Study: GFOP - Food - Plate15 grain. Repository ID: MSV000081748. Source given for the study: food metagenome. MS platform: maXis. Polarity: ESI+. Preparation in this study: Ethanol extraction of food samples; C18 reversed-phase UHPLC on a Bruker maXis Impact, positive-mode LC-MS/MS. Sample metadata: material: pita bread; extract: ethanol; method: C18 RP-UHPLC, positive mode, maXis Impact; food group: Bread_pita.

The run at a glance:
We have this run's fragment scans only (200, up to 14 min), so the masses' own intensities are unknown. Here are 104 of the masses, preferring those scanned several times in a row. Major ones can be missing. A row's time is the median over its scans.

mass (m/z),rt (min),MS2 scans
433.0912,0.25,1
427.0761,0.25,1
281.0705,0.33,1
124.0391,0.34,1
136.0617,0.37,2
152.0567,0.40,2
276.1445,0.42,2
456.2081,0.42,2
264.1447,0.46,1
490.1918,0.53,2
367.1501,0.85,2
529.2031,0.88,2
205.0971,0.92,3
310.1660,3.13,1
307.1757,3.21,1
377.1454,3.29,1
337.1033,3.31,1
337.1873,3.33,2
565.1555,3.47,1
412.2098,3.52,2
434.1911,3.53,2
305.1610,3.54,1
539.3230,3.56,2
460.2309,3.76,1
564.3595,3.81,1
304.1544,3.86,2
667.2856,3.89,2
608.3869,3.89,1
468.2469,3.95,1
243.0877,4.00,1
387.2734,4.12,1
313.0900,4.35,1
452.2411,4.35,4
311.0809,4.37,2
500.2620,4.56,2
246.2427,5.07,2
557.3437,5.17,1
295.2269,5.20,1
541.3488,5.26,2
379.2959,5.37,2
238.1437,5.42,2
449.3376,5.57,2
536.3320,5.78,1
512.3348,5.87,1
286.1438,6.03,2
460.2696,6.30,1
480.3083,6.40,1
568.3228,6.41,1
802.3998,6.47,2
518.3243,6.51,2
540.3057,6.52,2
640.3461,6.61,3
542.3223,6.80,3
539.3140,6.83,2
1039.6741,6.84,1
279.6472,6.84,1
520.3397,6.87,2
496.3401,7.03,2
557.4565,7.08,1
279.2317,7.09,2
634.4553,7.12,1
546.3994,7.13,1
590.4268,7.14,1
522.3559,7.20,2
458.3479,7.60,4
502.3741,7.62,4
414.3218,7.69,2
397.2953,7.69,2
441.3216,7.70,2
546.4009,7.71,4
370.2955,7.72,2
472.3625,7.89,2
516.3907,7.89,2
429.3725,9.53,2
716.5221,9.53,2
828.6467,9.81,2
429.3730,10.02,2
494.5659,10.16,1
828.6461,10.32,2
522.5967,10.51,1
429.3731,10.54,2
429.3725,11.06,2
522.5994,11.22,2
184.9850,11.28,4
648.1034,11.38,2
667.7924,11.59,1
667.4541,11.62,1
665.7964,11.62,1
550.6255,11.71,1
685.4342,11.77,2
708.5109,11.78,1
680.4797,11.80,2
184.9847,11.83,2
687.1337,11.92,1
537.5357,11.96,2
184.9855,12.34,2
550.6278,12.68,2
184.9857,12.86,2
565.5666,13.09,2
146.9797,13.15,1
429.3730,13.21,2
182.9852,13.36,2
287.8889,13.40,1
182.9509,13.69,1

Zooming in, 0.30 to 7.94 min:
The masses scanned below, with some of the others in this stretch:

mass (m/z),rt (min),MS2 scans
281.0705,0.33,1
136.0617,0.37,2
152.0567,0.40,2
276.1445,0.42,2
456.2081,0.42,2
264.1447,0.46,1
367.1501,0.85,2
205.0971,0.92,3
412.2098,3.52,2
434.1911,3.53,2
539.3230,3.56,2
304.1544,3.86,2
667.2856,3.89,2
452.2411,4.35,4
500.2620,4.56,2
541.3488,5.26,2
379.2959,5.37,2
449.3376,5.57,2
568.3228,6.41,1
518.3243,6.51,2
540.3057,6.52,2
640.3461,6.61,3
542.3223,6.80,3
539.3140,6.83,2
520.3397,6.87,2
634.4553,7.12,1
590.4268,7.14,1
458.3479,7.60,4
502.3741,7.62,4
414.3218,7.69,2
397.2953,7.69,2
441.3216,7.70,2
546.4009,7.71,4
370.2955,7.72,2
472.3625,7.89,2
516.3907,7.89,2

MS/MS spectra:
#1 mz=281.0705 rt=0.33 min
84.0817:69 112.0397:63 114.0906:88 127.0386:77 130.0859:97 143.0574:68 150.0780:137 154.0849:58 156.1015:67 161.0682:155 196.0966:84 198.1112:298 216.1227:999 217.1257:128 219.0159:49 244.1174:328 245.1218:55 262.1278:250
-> Small ions: 127.0386 C6H7O3+, 112.0397 C5H6NO2+.

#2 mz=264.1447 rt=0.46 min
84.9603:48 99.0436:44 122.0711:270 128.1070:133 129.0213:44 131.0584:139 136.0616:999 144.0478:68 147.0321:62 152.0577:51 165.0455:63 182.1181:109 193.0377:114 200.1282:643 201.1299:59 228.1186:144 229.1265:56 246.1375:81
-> Ion formula probably C11H22NO6+. This spectrum alone may not be enough to confirm it.

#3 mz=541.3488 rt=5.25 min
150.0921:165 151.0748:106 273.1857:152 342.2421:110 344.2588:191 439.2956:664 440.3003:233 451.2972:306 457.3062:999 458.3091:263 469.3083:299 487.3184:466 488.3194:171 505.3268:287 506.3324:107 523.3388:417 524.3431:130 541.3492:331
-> Ion C28H49N2O8+, likely [M+H]+ of C28H48N2O8; structure open.
Peaks:
541.3492: C28H49N2O8+ (precursor)
523.3388: C28H47N2O7+ loss of H2O
505.3268: C28H45N2O6+ loss of 2 H2O
457.3062: C27H41N2O4+
439.2956: C27H39N2O3+
344.2588: C22H34NO2+ loss of C6H15NO6
151.0748: C9H11O2+
150.0921: C9H12NO+

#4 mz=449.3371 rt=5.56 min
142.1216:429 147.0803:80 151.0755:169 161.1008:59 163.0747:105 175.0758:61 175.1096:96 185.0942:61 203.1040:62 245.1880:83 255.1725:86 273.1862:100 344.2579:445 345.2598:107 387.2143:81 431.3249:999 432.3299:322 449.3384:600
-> Ion C26H45N2O4+, likely [M+H]+ of C26H44N2O4; structure open.
Peaks:
449.3384: C26H45N2O4+ (precursor)
431.3249: C26H43N2O3+ loss of H2O
344.2579: C22H34NO2+ loss of C4H11NO2
175.0758: C11H11O2+
163.0747: C10H11O2+
151.0755: C9H11O2+
147.0803: C10H11O+
142.1216: C8H16NO+

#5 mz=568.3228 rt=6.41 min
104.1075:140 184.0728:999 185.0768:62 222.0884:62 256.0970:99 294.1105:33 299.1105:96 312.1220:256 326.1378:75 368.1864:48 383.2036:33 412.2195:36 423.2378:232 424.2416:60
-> A weak lead: PC 18:1;O2, C26H50NO10P, [M+H]+.
Peaks:
423.2378: C23H35O7+
312.1220: C18H18NO4+
256.0970: C15H14NO3+
222.0884: C8H17NO4P+
184.0728: C5H15NO4P+
104.1075: C5H14NO+

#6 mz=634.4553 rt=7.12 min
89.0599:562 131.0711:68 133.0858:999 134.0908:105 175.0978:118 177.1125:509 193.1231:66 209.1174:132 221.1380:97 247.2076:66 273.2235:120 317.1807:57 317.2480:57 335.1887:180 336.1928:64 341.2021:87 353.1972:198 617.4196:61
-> Small ions: 133.0858 C6H13O3+, 89.0599 C4H9O2+. Commonly read as 133.0858 (polyethylene glycol unit), 89.0599 (polyethylene glycol unit), though other structures fit. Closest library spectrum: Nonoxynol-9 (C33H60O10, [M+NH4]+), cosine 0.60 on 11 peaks; too weak to name it.

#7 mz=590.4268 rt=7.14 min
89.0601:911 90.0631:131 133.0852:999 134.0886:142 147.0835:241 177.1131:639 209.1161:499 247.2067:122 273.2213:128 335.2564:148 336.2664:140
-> [M+NH4]+ of C31H56O9; best candidate, uncertain: CCCCCCCCCc1ccc(OCCOCCOCCOCCOCCOCCOCCOCCO)cc1.
Peaks:
336.2664: C21H36O3+•
273.2213: C19H29O+
209.1161: C12H17O3+
Possible structures for C31H56O9 [M+NH4]+ (probability):
CCCCCCCCCc1ccc(OCCOCCOCCOCCOCCOCCOCCOCCO)cc1 61%
other 39%

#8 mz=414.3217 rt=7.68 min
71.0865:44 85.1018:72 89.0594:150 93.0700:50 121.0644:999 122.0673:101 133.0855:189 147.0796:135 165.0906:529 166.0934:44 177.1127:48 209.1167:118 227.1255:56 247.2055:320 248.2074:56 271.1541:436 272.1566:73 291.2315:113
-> Ion C23H44NO5+, likely [M+NH4]+ of C23H40O5; structure open.
Peaks:
271.1541: C14H23O5+ loss of C9H21N
209.1167: C12H17O3+
165.0906: C10H13O2+
147.0796: C10H11O+
121.0644: C8H9O+
93.0700: C7H9+
85.1018: C6H13+

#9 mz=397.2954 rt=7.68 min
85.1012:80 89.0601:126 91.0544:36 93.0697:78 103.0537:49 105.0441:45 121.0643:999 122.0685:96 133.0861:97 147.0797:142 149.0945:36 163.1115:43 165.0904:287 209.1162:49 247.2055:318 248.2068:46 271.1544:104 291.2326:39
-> Comes out with scan 8, and the two masses fit one molecule, C23H40O5, as [M+NH4]+ there and [M+H]+ here. So this ion is probably C23H41O5+.
Peaks:
271.1544: C14H23O5+ loss of C9H18
247.2055: C17H27O+ loss of C6H14O4
209.1162: C12H17O3+ loss of C11H24O2
165.0904: C10H13O2+
163.1115: C11H15O+
147.0797: C10H11O+
121.0643: C8H9O+
103.0537: C8H7+
93.0697: C7H9+
85.1012: C6H13+
Possible structures for C23H40O5 [M+H]+ (probability):
CCCCCCC(C)(C)c1ccc(OCCOCCOCCOCCO)cc1 25%
nonoxynol 4, CCCCCCCCCc1ccc(OCCOCCOCCOCCO)cc1 19%
other 56%

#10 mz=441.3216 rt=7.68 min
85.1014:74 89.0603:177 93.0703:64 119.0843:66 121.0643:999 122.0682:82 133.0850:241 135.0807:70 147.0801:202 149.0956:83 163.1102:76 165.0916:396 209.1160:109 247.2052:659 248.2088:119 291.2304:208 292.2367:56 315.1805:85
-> Ion C25H45O6+, likely [M+H]+ of C25H44O6; structure open.
Peaks:
315.1805: C16H27O6+ loss of C9H18
247.2052: C17H27O+ loss of C8H18O5
209.1160: C12H17O3+
165.0916: C10H13O2+
149.0956: C10H13O+
147.0801: C10H11O+
135.0807: C9H11O+
121.0643: C8H9O+
93.0703: C7H9+
85.1014: C6H13+
Possible structures for C25H44O6 [M+H]+ (probability):
CCCCCCC(C)(C)c1ccc(OCCOCCOCCOCCOCCO)cc1 23%
CCCCCCCCCc1ccc(OCCOCCOCCOCCOCCO)cc1 22%
other 55%

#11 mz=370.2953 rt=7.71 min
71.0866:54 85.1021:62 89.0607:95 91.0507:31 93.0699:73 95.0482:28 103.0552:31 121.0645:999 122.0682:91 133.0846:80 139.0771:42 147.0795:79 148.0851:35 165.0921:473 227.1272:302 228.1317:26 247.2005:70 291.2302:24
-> Ion formula probably C21H40NO4+. This spectrum alone may not be enough to confirm it.
Peaks:
227.1272: C12H19O4+ loss of C9H21N
147.0795: C10H11O+
121.0645: C8H9O+
93.0699: C7H9+

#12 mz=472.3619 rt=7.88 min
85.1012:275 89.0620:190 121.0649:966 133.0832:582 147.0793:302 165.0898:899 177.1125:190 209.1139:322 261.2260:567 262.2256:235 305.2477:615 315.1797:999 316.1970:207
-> Small ions: 121.0649 C8H9O+, 85.1012 C6H13+.

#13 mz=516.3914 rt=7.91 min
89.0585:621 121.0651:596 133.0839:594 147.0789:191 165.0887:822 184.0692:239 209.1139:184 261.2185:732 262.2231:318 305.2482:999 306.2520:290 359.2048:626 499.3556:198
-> Composition C28H54NO7+; not identified further. A better scan would help confirm this. Much of the strong signal is not assigned to this ion.

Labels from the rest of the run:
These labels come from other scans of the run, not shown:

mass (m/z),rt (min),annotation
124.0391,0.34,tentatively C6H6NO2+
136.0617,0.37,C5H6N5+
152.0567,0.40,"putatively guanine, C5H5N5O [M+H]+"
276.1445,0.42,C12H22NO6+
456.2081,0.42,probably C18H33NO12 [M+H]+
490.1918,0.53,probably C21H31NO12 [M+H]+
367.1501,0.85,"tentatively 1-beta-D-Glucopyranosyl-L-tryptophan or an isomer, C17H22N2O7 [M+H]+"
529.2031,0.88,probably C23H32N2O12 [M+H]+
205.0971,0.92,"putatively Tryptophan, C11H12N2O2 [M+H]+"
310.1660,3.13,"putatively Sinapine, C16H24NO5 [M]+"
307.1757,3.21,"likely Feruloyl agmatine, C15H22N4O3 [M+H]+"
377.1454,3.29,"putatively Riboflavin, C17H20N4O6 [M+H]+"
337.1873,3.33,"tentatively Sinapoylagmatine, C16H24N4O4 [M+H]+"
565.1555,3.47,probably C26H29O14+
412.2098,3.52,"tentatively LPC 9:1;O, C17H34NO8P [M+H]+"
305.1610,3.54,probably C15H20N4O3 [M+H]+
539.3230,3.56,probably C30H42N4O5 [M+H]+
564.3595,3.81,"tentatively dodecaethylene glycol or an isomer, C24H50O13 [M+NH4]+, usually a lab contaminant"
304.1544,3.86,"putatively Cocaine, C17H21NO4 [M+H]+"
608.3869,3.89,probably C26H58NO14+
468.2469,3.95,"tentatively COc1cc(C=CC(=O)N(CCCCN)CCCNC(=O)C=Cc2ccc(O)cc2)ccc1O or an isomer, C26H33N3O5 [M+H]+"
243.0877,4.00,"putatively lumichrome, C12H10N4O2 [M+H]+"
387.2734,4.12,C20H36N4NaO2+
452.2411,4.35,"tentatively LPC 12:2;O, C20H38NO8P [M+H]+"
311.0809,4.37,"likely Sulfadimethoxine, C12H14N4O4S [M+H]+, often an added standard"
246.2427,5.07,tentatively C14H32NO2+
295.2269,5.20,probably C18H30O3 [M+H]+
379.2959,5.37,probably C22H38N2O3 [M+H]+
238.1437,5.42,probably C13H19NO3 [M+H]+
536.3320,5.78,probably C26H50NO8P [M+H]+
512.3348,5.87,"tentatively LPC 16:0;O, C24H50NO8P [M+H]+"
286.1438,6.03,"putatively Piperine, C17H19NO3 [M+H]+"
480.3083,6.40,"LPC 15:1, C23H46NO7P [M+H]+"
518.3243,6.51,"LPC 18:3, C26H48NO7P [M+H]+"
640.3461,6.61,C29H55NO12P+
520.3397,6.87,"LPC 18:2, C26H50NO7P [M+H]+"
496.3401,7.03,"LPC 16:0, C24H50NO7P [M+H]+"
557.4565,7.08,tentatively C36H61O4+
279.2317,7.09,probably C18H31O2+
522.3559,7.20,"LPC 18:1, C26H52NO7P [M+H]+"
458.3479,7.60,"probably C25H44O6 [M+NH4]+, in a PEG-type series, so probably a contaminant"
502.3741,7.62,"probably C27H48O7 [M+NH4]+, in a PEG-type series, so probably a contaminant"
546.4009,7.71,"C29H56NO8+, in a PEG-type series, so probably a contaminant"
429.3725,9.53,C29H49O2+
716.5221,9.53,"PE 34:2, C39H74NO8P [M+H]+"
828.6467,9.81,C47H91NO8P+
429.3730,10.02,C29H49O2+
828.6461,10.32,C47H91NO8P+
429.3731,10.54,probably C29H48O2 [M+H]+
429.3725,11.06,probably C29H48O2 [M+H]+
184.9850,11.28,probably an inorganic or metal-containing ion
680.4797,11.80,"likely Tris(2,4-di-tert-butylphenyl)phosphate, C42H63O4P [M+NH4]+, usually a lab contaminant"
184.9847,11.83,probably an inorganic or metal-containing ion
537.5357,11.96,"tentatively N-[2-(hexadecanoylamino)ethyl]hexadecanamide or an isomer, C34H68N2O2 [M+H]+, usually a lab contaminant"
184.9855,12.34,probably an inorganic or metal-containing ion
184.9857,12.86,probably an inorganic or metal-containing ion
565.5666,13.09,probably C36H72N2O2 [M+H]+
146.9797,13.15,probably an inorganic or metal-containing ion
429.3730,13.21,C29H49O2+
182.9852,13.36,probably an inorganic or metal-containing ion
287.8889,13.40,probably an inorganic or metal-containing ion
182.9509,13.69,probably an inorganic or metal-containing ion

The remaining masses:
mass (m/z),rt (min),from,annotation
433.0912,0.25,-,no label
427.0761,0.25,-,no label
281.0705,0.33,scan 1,no label
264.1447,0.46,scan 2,tentatively C11H22NO6+
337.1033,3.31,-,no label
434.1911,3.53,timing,probably [M+Na]+ of the molecule that gives 412.2098 (tentatively LPC 9:1;O)
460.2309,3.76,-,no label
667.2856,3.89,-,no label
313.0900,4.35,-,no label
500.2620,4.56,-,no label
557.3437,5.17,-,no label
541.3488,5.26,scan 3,probably C28H48N2O8 [M+H]+
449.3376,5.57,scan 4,probably C26H44N2O4 [M+H]+
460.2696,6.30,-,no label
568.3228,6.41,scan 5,"tentatively PC 18:1;O2, C26H50NO10P [M+H]+"
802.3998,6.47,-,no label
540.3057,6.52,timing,probably [M+Na]+ of the molecule that gives 518.3243 (LPC 18:3)
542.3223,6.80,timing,probably [M+Na]+ of the molecule that gives 520.3397 (LPC 18:2)
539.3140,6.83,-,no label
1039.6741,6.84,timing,probably [2M+H]+ of the molecule that gives 520.3397 (LPC 18:2)
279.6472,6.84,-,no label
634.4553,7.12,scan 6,no label
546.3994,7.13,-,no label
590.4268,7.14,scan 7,"tentatively CCCCCCCCCc1ccc(OCCOCCOCCOCCOCCOCCOCCOCCO)cc1, C31H56O9 [M+NH4]+, usually a lab contaminant"
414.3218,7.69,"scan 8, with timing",probably [M+NH4]+ of the molecule that gives 397.2953 (C23H40O5)
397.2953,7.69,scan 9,probably C23H40O5 [M+H]+
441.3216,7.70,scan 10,probably C25H44O6 [M+H]+
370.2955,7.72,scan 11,"tentatively C21H40NO4+, in a PEG-type series, so probably a contaminant"
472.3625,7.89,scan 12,no label
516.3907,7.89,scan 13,probably C28H54NO7+ (the spectrum may be mixed)
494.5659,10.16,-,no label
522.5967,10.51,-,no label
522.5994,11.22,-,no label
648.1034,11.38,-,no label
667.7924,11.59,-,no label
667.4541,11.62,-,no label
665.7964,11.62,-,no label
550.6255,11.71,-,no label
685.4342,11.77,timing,"probably [M+Na]+ of the molecule that gives 680.4797 (likely Tris(2,4-di-tert-butylphenyl)phosphate), usually a lab contaminant"
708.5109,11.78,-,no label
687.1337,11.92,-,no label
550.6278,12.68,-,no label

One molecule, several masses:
- At 3.52 min, 2 masses probably come from one molecule, tentatively LPC 9:1;O (C17H34NO8P): 412.2098 [M+H]+ and 434.1911 [M+Na]+.
- At 6.51 min, 2 masses probably come from one molecule, LPC 18:3 (C26H48NO7P): 518.3243 [M+H]+ and 540.3057 [M+Na]+.
- At 6.87 min, 3 masses probably come from one molecule, LPC 18:2 (C26H50NO7P): 520.3397 [M+H]+, 542.3223 [M+Na]+ and 1039.6741 [2M+H]+.
- At 7.69 min, 2 masses probably come from one molecule, C23H40O5: 397.2953 [M+H]+ and 414.3218 [M+NH4]+.
- At 11.80 min, 2 masses probably come from one molecule, likely Tris(2,4-di-tert-butylphenyl)phosphate (C42H63O4P), usually a lab contaminant: 680.4797 [M+NH4]+ and 685.4342 [M+Na]+.